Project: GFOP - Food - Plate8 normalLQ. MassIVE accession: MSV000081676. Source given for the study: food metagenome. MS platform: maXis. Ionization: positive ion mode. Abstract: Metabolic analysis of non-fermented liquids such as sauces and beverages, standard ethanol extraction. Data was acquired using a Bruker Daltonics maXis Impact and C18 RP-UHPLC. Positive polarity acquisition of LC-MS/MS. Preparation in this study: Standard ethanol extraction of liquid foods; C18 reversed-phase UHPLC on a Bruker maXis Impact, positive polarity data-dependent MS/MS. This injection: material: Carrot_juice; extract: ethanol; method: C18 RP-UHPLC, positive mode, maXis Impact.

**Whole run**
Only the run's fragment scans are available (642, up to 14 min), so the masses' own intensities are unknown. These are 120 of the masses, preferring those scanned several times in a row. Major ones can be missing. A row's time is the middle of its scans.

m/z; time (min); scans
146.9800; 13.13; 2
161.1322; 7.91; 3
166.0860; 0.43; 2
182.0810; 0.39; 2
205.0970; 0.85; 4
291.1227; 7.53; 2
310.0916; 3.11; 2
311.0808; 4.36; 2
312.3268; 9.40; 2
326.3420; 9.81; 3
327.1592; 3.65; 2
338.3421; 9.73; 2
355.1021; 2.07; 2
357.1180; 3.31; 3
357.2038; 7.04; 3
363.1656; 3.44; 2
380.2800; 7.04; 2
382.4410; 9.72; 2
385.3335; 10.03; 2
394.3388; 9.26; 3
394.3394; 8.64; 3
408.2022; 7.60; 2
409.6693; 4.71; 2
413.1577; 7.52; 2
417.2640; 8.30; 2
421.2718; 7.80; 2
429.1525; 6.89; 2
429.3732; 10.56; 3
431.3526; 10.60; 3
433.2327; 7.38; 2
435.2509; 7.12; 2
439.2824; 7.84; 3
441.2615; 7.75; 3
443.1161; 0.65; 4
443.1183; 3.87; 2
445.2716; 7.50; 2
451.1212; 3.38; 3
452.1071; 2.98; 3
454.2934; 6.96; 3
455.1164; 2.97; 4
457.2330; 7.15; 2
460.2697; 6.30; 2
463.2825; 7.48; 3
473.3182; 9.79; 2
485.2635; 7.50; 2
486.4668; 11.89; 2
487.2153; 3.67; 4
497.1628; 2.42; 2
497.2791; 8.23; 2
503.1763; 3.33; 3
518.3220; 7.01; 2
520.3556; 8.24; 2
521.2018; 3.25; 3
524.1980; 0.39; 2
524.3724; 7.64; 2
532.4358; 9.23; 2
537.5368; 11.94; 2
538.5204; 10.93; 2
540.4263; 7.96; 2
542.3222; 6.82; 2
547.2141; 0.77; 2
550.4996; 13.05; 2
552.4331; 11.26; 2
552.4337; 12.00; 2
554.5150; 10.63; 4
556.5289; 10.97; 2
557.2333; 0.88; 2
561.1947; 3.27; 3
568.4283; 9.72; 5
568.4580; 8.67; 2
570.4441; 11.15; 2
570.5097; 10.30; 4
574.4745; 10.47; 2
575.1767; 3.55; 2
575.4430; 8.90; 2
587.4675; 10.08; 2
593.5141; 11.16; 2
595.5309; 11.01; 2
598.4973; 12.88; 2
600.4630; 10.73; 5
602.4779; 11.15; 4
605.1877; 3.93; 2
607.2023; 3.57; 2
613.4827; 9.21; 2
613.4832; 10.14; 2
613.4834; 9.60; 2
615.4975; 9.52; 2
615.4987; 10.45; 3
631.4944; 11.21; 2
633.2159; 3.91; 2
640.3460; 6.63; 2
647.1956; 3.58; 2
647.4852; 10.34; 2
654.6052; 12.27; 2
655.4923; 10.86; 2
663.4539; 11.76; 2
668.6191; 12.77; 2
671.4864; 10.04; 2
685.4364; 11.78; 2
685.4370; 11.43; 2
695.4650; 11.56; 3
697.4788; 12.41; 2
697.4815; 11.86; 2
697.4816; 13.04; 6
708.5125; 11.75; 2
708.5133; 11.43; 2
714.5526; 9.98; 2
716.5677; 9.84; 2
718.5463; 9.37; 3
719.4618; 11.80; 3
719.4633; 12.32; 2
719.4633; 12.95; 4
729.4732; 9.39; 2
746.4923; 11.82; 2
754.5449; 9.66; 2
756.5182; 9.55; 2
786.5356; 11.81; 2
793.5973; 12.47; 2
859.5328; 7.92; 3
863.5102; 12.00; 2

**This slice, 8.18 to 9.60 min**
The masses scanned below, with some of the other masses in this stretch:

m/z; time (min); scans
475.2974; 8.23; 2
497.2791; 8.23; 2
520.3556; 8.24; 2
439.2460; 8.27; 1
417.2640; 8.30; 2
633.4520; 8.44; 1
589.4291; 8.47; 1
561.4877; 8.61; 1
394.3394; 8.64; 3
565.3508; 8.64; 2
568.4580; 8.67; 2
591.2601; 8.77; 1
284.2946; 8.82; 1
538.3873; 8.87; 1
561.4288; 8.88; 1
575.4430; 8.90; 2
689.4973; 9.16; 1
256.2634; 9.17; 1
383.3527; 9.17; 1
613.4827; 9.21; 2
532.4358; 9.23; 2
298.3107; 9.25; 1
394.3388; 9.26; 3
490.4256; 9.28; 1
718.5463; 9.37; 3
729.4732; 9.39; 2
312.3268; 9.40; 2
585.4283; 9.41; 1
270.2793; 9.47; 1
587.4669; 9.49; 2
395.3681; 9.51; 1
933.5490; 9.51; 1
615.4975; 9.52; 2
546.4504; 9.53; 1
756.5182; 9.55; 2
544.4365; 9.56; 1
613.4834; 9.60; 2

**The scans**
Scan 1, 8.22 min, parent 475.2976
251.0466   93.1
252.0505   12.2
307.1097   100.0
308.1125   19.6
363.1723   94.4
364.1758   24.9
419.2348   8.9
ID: C28H44O4P+; most likely C28H43O4P as [M+H]+. No structure assigned. Class: Organic phosphoric acids and derivatives.
Peak assignments: 251.0466 C12H12O4P+; 307.1097 C16H20O4P+; 363.1723 C20H28O4P+; 419.2348 C24H36O4P+ loss of C4H8

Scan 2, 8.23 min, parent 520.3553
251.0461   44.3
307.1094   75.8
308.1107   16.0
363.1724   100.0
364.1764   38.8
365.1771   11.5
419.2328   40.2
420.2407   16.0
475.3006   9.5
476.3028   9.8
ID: Tentatively bis(2,4-ditert-butylphenyl) ethyl phosphate, CCOP(=O)(Oc1ccc(C(C)(C)C)cc1C(C)(C)C)Oc1ccc(C(C)(C)C)cc1C(C)(C)C (C30H47O4P, [M+NH4]+).
Peak assignments: 251.0461 C12H12O4P+; 307.1094 C16H20O4P+; 363.1724 C20H28O4P+; 419.2328 C24H36O4P+; 420.2407 C24H37O4P+•
Ranked candidates for C30H47O4P [M+NH4]+: bis(2,4-ditert-butylphenyl) ethyl phosphate, CCOP(=O)(Oc1ccc(C(C)(C)C)cc1C(C)(C)C)Oc1ccc(C(C)(C)C)cc1C(C)(C)C: 67%; not listed: 33%

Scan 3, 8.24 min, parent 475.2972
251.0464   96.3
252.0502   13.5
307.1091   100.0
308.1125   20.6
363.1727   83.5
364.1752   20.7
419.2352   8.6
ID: C28H44O4P+; most likely C28H43O4P as [M+H]+. No structure assigned. Class: Organic phosphoric acids and derivatives.
Peak assignments: 251.0464 C12H12O4P+; 307.1091 C16H20O4P+; 363.1727 C20H28O4P+; 419.2352 C24H36O4P+ loss of C4H8

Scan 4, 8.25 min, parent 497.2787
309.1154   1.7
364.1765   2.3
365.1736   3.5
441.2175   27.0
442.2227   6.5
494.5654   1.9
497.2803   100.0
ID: Elutes with scan 1, and the two masses fit one molecule, C28H43O4P, as [M+H]+ there and [M+Na]+ here. That would make the ion C28H43NaO4P+.
Peak assignments: 441.2175 C24H35NaO4P+ loss of C4H8; 497.2803 C28H43NaO4P+ precursor

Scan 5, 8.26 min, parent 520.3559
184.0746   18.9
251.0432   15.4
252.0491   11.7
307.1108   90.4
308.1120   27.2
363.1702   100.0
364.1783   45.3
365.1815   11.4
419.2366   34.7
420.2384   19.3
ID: Tentatively bis(2,4-ditert-butylphenyl) ethyl phosphate, CCOP(=O)(Oc1ccc(C(C)(C)C)cc1C(C)(C)C)Oc1ccc(C(C)(C)C)cc1C(C)(C)C (C30H47O4P, [M+NH4]+).

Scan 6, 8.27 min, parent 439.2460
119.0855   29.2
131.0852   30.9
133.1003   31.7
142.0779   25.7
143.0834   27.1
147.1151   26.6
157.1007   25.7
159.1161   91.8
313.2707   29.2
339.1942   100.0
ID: C25H36NaO5+; most likely C25H36O5 as [M+Na]+. No structure assigned.
Peak assignments: 119.0855 C9H11+; 131.0852 C10H11+; 133.1003 C10H13+; 142.0779 C11H10+•; 157.1007 C12H13+; 159.1161 C12H15+; 339.1942 C22H27O3+
Ranked candidates for C25H36O5 [M+Na]+: C=C(C)C1CC2(C)C(C)CC(=O)CC2C(OC(=O)C(C)=CC)C1OC(=O)C(C)=CC: 19%; C=C(C)C1CC2(C)C(C)CC(=O)CC2C(OC(=O)C=C(C)C)C1OC(=O)C(C)=CC: 5%; not listed: 76%

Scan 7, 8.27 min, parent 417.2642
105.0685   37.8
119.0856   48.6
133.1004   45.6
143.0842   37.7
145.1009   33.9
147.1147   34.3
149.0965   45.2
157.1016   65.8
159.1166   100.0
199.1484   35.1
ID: Comes out with scan 6, and together they fit one molecule, C25H36O5, as [M+Na]+ there and [M+H]+ here. So this ion is probably C25H37O5+.
Peak assignments: 119.0856 C9H11+; 133.1004 C10H13+; 145.1009 C11H13+; 149.0965 C10H13O+; 157.1016 C12H13+; 159.1166 C12H15+; 199.1484 C15H19+

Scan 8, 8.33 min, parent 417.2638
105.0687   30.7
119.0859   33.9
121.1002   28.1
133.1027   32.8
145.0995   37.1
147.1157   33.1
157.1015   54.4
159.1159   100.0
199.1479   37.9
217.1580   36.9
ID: Elutes with scan 6, and together they fit one molecule, C25H36O5, as [M+Na]+ there and [M+H]+ here. The ion is then C25H37O5+.
Peak assignments: 105.0687 C8H9+; 119.0859 C9H11+; 121.1002 C9H13+; 147.1157 C11H15+; 157.1015 C12H13+; 159.1159 C12H15+; 199.1479 C15H19+; 217.1580 C15H21O+

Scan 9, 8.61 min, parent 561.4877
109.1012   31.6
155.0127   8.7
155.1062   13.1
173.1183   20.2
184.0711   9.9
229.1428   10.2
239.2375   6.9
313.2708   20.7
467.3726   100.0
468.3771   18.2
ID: Ion formula probably C36H65O4+. Much of the strong signal is not assigned to this ion.

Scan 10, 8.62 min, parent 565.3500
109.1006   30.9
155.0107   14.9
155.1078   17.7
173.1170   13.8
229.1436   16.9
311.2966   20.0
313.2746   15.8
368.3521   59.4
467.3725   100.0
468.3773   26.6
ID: Precursor loses H3PO4 to 467.3725. Low-mass fragments fit 173.1170 C9H17O3+, 109.1006 C8H13+.

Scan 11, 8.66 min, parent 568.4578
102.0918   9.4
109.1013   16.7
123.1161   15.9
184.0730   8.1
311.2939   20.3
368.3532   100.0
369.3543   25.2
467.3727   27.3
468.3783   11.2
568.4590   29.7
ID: C33H62NO6+; most likely C33H61NO6 as [M+H]+. No structure assigned.
Peak assignments: 102.0918 C5H12NO+; 109.1013 C8H13+; 123.1161 C9H15+; 311.2939 C20H39O2+; 368.3532 C23H46NO2+; 467.3727 C28H51O5+; 568.4590 C33H62NO6+ precursor
Ranked candidates for C33H61NO6 [M+H]+: CCCCCCCCCCCCCCCCCC(=O)OCCN1C(C)(C)CC(OC(=O)CCC(=O)O)CC1(C)C (in silico): 22%; not listed: 78%

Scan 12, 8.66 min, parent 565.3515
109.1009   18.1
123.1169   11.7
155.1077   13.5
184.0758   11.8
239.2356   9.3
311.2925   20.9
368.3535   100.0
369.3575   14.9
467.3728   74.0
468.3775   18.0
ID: Precursor loses H3PO4 to 467.3728. Low-mass fragments fit 123.1169 C9H15+, 109.1009 C8H13+.

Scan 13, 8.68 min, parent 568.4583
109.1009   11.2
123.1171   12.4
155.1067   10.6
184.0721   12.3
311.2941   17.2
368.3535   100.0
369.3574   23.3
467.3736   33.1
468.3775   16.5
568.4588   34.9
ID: Ion formula probably C33H62NO6+. This scan alone may not settle the call.

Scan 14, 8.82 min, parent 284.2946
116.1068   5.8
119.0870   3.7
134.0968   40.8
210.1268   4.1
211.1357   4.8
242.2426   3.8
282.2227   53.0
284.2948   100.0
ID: Ion formula probably C18H38NO+.

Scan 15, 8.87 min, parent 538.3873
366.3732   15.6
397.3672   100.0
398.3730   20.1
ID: Level 3: LPE 22:0 | C27H56NO7P | [M+H]+.
Peak assignments: 366.3732 C24H48NO+; 397.3672 C25H49O3+

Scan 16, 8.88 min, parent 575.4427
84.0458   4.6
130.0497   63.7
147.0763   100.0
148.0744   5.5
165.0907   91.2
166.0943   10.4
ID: Low-mass fragments fit 147.0763 C5H11N2O3+, 130.0497 C5H8NO3+.

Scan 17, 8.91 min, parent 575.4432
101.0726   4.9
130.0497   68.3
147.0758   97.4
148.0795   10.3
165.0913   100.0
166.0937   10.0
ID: Low-mass fragments fit 165.0913 C10H13O2+, 147.0758 C5H11N2O3+, 130.0497 C5H8NO3+.

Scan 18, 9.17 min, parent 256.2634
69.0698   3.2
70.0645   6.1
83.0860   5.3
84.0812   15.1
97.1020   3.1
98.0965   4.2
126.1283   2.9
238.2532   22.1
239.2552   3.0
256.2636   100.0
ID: C16H34NO+; most likely C16H33NO as [M+H]+. No structure assigned.
Peak assignments: 69.0698 C5H9+; 70.0645 C4H8N+; 83.0860 C6H11+; 84.0812 C5H10N+; 97.1020 C7H13+; 98.0965 C6H12N+; 126.1283 C8H16N+; 238.2532 C16H32N+ loss of H2O; 256.2636 C16H34NO+ precursor

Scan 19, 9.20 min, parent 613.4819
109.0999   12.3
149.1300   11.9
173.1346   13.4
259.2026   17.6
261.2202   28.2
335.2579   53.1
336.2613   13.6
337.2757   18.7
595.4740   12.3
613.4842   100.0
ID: C39H65O5+; most likely C39H64O5 as [M+H]+. No structure assigned. Class: Glycerolipids.
Peak assignments: 261.2202 C18H29O+; 335.2579 C21H35O3+; 613.4842 C39H65O5+ precursor

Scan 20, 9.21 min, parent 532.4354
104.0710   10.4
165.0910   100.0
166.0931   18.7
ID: Ion formula probably C33H58NO4+.
Peak assignments: 104.0710 C4H10NO2+; 165.0910 C10H13O2+

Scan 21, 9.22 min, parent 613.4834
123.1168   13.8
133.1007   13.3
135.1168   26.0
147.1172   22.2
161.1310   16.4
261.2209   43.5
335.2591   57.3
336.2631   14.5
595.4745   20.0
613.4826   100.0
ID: Ion formula C39H65O5+; adduct and structure open.

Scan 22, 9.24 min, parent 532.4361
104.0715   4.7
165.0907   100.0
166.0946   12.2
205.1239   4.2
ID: Formula candidates: C33H58NO4+ 0.32.

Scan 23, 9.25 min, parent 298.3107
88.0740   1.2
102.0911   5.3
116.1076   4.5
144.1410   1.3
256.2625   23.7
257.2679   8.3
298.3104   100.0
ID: C19H40NO+; most likely C19H39NO as [M+H]+. No structure assigned. Class: Fatty Acyls.
Peak assignments: 102.0911 C5H12NO+; 116.1076 C6H14NO+; 256.2625 C16H34NO+ loss of C3H6; 298.3104 C19H40NO+ precursor

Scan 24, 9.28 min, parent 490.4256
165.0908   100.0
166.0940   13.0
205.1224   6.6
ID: Ion formula C31H56NO3+; adduct and structure open. Class: Prenol lipids.
Peak assignments: 165.0908 C10H13O2+; 205.1224 C13H17O2+

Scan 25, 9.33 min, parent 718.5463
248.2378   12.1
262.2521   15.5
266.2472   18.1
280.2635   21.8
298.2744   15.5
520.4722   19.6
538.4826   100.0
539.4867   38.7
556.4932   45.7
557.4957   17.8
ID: Tentatively the lipid HexCer 33:1;O4 (C39H75NO10, [M+H]+).
Peak assignments: 248.2378 C17H30N+; 262.2521 C18H32N+; 266.2472 C17H32NO+; 280.2635 C18H34NO+; 298.2744 C18H36NO2+; 520.4722 C33H62NO3+; 538.4826 C33H64NO4+; 556.4932 C33H66NO5+

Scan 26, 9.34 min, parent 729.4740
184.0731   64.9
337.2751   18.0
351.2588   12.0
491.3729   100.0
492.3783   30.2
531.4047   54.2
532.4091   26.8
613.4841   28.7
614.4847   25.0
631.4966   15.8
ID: Precursor loses H3PO4 to 631.4966.

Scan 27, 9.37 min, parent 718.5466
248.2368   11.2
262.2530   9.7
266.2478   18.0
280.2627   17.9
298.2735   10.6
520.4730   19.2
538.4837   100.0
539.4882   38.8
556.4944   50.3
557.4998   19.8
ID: Tentatively the lipid HexCer 33:1;O4 (C39H75NO10, [M+H]+).
Peak assignments: 248.2368 C17H30N+; 262.2530 C18H32N+; 266.2478 C17H32NO+; 280.2627 C18H34NO+; 298.2735 C18H36NO2+; 520.4730 C33H62NO3+; 538.4837 C33H64NO4+; 556.4944 C33H66NO5+

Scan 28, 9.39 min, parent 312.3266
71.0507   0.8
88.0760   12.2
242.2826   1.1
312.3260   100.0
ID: C20H42NO+; most likely C20H41NO as [M+H]+. No structure assigned.
Peak assignments: 88.0760 C4H10NO+; 312.3260 C20H42NO+ precursor
Ranked candidates for C20H41NO [M+H]+: N-hexadecylbutanamide, CCCCCCCCCCCCCCCCNC(=O)CCC: 21%; N-hexadecyl-2-methylpropanamide, CCCCCCCCCCCCCCCCNC(=O)C(C)C: 3%; not listed: 76%

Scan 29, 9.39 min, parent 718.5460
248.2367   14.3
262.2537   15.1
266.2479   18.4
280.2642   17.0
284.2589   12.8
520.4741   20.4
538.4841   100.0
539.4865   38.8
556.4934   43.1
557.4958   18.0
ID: Tentatively the lipid HexCer 33:1;O4 (C39H75NO10, [M+H]+).
Peak assignments: 248.2367 C17H30N+; 266.2479 C17H32NO+; 280.2642 C18H34NO+; 284.2589 C17H34NO2+; 538.4841 C33H64NO4+; 556.4934 C33H66NO5+

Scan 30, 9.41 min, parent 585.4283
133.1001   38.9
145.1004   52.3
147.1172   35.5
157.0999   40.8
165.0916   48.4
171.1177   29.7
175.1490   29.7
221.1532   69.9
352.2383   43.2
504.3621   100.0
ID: Low-mass fragments fit 147.1172 C11H15+, 145.1004 C11H13+.

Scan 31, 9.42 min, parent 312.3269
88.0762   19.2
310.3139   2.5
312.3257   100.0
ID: Ion formula probably C20H42NO+.
Peak assignments: 88.0762 C4H10NO+; 312.3257 C20H42NO+ precursor
Ranked candidates for C20H41NO [M+H]+: 4-hexadecylmorpholine, CCCCCCCCCCCCCCCCN1CCOCC1: 14%; not listed: 86%

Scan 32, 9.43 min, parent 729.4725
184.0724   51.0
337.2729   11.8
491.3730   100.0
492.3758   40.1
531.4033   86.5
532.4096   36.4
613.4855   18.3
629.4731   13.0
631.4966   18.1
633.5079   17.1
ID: Precursor loses H3PO4 to 631.4966.

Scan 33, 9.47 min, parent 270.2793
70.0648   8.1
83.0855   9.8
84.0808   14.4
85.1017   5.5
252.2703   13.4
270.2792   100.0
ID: C17H36NO+; most likely C17H35NO as [M+H]+. No structure assigned.
Peak assignments: 70.0648 C4H8N+; 83.0855 C6H11+; 84.0808 C5H10N+; 85.1017 C6H13+; 270.2792 C17H36NO+ precursor
Ranked candidates for C17H35NO [M+H]+: 1-aminoheptadec-3-en-2-ol, CCCCCCCCCCCCCC=CC(O)CN: 7%; N,N-dimethylpentadec-1-en-1-amine oxide, CCCCCCCCCCCCCC=C[N+](C)(C)[O-]: 6%; 3-(tetradec-1-enylamino)propan-1-ol, CCCCCCCCCCCCC=CNCCCO: 3%; not listed: 84%

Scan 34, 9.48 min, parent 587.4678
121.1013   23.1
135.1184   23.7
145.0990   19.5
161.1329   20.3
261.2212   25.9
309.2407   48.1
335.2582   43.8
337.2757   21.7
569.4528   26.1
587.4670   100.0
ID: Ion formula probably C37H63O5+.

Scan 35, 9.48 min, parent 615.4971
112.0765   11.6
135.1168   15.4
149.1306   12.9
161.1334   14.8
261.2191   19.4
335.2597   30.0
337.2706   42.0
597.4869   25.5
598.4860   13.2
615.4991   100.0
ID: Ion formula C39H67O5+; adduct and structure open. This scan alone may not settle the call.

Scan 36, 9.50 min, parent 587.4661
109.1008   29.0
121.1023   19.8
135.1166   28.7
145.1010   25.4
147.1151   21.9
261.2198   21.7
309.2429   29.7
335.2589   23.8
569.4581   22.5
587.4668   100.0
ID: Ion formula probably C37H63O5+.
Peak assignments: 109.1008 C8H13+; 135.1166 C10H15+; 145.1010 C11H13+; 261.2198 C18H29O+; 309.2429 C19H33O3+; 335.2589 C21H35O3+; 587.4668 C37H63O5+ precursor

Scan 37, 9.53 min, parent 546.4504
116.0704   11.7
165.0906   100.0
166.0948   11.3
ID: Ion formula probably C34H60NO4+.
Peak assignments: 116.0704 C5H10NO2+; 165.0906 C10H13O2+

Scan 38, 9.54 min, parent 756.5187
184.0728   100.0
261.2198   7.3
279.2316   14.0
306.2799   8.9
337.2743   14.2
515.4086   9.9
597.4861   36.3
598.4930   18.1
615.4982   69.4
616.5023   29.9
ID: Ion formula C41H75NO9P+; adduct and structure open. Class: Glycerophospholipids.
Peak assignments: 184.0728 C5H15NO4P+; 261.2198 C18H29O+; 279.2316 C18H31O2+; 306.2799 C20H36NO+; 337.2743 C21H37O3+; 515.4086 C33H55O4+; 598.4930 C35H69NO4P+; 615.4982 C39H67O5+

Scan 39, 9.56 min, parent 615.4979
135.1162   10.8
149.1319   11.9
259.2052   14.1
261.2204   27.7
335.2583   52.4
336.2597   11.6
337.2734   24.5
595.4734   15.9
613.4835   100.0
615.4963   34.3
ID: Ion formula C39H67O5+; adduct and structure open. Class: Glycerolipids.
Peak assignments: 135.1162 C10H15+; 149.1319 C11H17+; 259.2052 C18H27O+; 261.2204 C18H29O+; 335.2583 C21H35O3+; 337.2734 C21H37O3+; 615.4963 C39H67O5+ precursor

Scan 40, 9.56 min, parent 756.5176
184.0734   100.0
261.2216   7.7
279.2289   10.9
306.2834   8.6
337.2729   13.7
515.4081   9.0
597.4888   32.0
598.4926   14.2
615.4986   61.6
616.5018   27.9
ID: Ion formula C41H75NO9P+; adduct and structure open. Class: Glycerophospholipids.
Peak assignments: 184.0734 C5H15NO4P+; 261.2216 C18H29O+; 337.2729 C21H37O3+; 515.4081 C33H55O4+; 597.4888 C39H65O4+; 615.4986 C39H67O5+

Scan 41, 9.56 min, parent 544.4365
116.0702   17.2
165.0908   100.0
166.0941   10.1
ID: C34H58NO4+; most likely C34H57NO4 as [M+H]+. No structure assigned. Class: Prenol lipids.
Peak assignments: 116.0702 C5H10NO2+; 165.0908 C10H13O2+

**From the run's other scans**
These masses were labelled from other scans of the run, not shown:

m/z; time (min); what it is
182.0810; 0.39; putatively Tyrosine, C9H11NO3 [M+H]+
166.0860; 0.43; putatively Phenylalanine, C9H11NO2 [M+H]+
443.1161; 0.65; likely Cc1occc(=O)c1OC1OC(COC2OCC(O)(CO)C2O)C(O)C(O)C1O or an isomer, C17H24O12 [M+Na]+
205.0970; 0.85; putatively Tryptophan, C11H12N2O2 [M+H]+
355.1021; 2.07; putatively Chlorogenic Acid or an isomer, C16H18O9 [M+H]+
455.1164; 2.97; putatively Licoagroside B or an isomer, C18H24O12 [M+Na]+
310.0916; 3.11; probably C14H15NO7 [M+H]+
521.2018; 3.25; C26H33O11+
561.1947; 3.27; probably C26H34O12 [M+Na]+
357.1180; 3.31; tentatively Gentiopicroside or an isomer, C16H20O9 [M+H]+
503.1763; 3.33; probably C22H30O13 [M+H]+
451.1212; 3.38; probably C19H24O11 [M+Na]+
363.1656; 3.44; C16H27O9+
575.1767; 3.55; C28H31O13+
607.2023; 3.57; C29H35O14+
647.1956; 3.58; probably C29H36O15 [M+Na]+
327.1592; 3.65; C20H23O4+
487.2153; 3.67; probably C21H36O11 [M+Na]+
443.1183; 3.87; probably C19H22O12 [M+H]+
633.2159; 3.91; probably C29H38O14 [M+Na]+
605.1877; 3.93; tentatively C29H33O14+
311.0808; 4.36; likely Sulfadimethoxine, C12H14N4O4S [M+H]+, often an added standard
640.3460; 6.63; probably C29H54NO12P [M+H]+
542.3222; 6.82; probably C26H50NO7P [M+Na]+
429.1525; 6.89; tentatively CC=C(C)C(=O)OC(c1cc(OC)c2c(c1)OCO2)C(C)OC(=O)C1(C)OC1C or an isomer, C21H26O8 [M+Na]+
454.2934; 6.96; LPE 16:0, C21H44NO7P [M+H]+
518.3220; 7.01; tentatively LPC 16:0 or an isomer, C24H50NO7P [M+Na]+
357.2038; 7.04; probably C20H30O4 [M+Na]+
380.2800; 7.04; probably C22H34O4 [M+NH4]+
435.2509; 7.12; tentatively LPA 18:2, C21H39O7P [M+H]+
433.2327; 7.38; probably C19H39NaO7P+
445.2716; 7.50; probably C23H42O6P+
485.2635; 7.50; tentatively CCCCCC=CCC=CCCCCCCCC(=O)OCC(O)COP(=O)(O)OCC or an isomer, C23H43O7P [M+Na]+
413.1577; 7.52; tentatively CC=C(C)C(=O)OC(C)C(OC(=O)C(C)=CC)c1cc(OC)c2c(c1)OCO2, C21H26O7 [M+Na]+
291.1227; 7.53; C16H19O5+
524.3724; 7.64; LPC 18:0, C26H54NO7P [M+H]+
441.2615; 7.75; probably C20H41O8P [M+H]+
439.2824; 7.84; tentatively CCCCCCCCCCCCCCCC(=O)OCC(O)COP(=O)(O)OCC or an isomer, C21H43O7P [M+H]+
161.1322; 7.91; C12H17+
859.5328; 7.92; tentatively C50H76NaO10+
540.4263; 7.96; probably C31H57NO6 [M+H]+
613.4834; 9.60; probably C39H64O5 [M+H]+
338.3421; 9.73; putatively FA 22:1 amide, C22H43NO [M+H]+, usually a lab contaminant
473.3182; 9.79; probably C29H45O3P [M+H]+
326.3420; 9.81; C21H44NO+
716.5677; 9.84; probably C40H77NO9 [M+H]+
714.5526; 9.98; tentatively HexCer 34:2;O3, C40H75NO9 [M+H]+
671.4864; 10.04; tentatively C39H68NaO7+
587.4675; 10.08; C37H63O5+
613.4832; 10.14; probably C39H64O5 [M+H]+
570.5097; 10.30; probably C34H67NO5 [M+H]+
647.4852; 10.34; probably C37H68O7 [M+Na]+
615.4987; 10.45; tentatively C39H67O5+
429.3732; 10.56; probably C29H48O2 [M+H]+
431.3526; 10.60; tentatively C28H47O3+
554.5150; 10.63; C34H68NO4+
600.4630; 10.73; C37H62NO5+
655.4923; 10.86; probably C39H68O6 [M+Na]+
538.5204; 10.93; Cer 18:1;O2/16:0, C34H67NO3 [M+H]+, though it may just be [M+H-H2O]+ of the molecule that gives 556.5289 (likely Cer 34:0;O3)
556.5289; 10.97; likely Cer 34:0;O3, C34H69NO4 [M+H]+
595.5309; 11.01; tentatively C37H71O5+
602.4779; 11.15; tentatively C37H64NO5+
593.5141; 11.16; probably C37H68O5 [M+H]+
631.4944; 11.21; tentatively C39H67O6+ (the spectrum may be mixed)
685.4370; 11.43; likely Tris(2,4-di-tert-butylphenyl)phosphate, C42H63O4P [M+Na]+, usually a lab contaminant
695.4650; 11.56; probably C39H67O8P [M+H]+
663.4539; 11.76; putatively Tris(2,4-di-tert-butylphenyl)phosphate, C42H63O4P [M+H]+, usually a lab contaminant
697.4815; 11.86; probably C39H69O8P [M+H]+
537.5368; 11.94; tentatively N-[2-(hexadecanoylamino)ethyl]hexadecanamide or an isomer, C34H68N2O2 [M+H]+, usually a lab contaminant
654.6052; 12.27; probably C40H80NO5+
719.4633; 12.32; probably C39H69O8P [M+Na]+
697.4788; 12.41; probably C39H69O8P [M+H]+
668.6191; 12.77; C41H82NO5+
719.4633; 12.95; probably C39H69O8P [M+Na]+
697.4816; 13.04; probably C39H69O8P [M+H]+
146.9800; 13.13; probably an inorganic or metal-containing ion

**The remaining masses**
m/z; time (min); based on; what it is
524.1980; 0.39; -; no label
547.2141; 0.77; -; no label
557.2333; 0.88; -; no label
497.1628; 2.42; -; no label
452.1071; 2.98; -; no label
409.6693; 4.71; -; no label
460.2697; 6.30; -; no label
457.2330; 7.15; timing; probably [M+Na]+ of the molecule that gives 435.2509 (tentatively LPA 18:2)
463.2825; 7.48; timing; probably [M+H]+ of the molecule that gives 485.2635 (tentatively CCCCCC=CCC=CCCCCCCCC(=O)OCC(O)COP(=O)(O)OCC or an isomer)
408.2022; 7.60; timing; probably [M+NH4]+ of the molecule that gives 413.1577 (C21H26O7)
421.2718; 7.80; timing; probably [M+H-H2O]+ of the molecule that gives 439.2824 (tentatively CCCCCCCCCCCCCCCC(=O)OCC(O)COP(=O)(O)OCC or an isomer)
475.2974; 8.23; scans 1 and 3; probably C28H43O4P [M+H]+
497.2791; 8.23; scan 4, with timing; probably [M+Na]+ of the molecule that gives 475.2974 (C28H43O4P)
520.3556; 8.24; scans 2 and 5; tentatively bis(2,4-ditert-butylphenyl) ethyl phosphate, C30H47O4P [M+NH4]+, usually a lab contaminant
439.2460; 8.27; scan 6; probably C25H36O5 [M+Na]+
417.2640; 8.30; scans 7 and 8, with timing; probably [M+H]+ of the molecule that gives 439.2460 (C25H36O5)
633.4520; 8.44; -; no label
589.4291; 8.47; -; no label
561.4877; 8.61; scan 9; tentatively C36H65O4+ (the spectrum may be mixed)
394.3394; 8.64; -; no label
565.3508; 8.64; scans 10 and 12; no label
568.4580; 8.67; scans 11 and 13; probably C33H61NO6 [M+H]+
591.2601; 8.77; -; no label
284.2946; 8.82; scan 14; tentatively C18H38NO+
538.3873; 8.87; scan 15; LPE 22:0, C27H56NO7P [M+H]+
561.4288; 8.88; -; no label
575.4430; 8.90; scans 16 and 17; no label
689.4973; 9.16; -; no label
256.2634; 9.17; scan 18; probably C16H33NO [M+H]+
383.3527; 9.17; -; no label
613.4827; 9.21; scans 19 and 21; probably C39H64O5 [M+H]+
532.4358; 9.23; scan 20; tentatively C33H58NO4+
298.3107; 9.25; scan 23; probably C19H39NO [M+H]+
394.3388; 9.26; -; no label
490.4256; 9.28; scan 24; C31H56NO3+
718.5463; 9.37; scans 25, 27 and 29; tentatively HexCer 33:1;O4, C39H75NO10 [M+H]+
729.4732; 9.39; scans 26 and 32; no label
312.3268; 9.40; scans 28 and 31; probably C20H41NO [M+H]+
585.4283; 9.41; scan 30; no label
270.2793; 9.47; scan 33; probably C17H35NO [M+H]+
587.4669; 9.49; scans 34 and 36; tentatively C37H63O5+
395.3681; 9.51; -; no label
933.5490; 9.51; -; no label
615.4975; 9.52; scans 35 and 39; probably C39H67O5+
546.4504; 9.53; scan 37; tentatively C34H60NO4+
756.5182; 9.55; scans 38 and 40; C41H75NO9P+
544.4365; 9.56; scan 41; probably C34H57NO4 [M+H]+
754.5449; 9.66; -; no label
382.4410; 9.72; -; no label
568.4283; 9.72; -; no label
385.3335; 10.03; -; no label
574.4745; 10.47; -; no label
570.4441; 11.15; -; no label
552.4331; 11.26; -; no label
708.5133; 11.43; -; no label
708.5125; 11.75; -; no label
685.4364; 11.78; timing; probably [M+Na]+ of the molecule that gives 663.4539 (putatively Tris(2,4-di-tert-butylphenyl)phosphate), usually a lab contaminant
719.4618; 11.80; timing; probably [M+Na]+ of the molecule that gives 697.4815 (C39H69O8P)
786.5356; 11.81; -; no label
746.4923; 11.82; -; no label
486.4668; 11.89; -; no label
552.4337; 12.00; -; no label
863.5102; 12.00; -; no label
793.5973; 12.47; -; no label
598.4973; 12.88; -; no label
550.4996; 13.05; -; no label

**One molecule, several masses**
- At 7.12 min, 2 masses probably come from one molecule, tentatively LPA 18:2 (C21H39O7P): 435.2509 [M+H]+ and 457.2330 [M+Na]+.
- At 7.50 min, 2 masses probably come from one molecule, tentatively CCCCCC=CCC=CCCCCCCCC(=O)OCC(O)COP(=O)(O)OCC or an isomer (C23H43O7P): 485.2635 [M+Na]+ and 463.2825 [M+H]+.
- At 7.52 min, 2 masses probably come from one molecule, tentatively CC=C(C)C(=O)OC(C)C(OC(=O)C(C)=CC)c1cc(OC)c2c(c1)OCO2 (C21H26O7): 413.1577 [M+Na]+ and 408.2022 [M+NH4]+.
- At 7.84 min, 2 masses probably come from one molecule, tentatively CCCCCCCCCCCCCCCC(=O)OCC(O)COP(=O)(O)OCC or an isomer (C21H43O7P): 439.2824 [M+H]+ and 421.2718 [M+H-H2O]+.
- At 8.23 min, 2 masses probably come from one molecule, C28H43O4P: 475.2974 [M+H]+ and 497.2791 [M+Na]+.
- At 8.27 min, 2 masses probably come from one molecule, C25H36O5: 439.2460 [M+Na]+ and 417.2640 [M+H]+.
- At 11.76 min, 2 masses probably come from one molecule, putatively Tris(2,4-di-tert-butylphenyl)phosphate (C42H63O4P), usually a lab contaminant: 663.4539 [M+H]+ and 685.4364 [M+Na]+.
- At 11.86 min, 2 masses probably come from one molecule, C39H69O8P: 697.4815 [M+H]+ and 719.4618 [M+Na]+.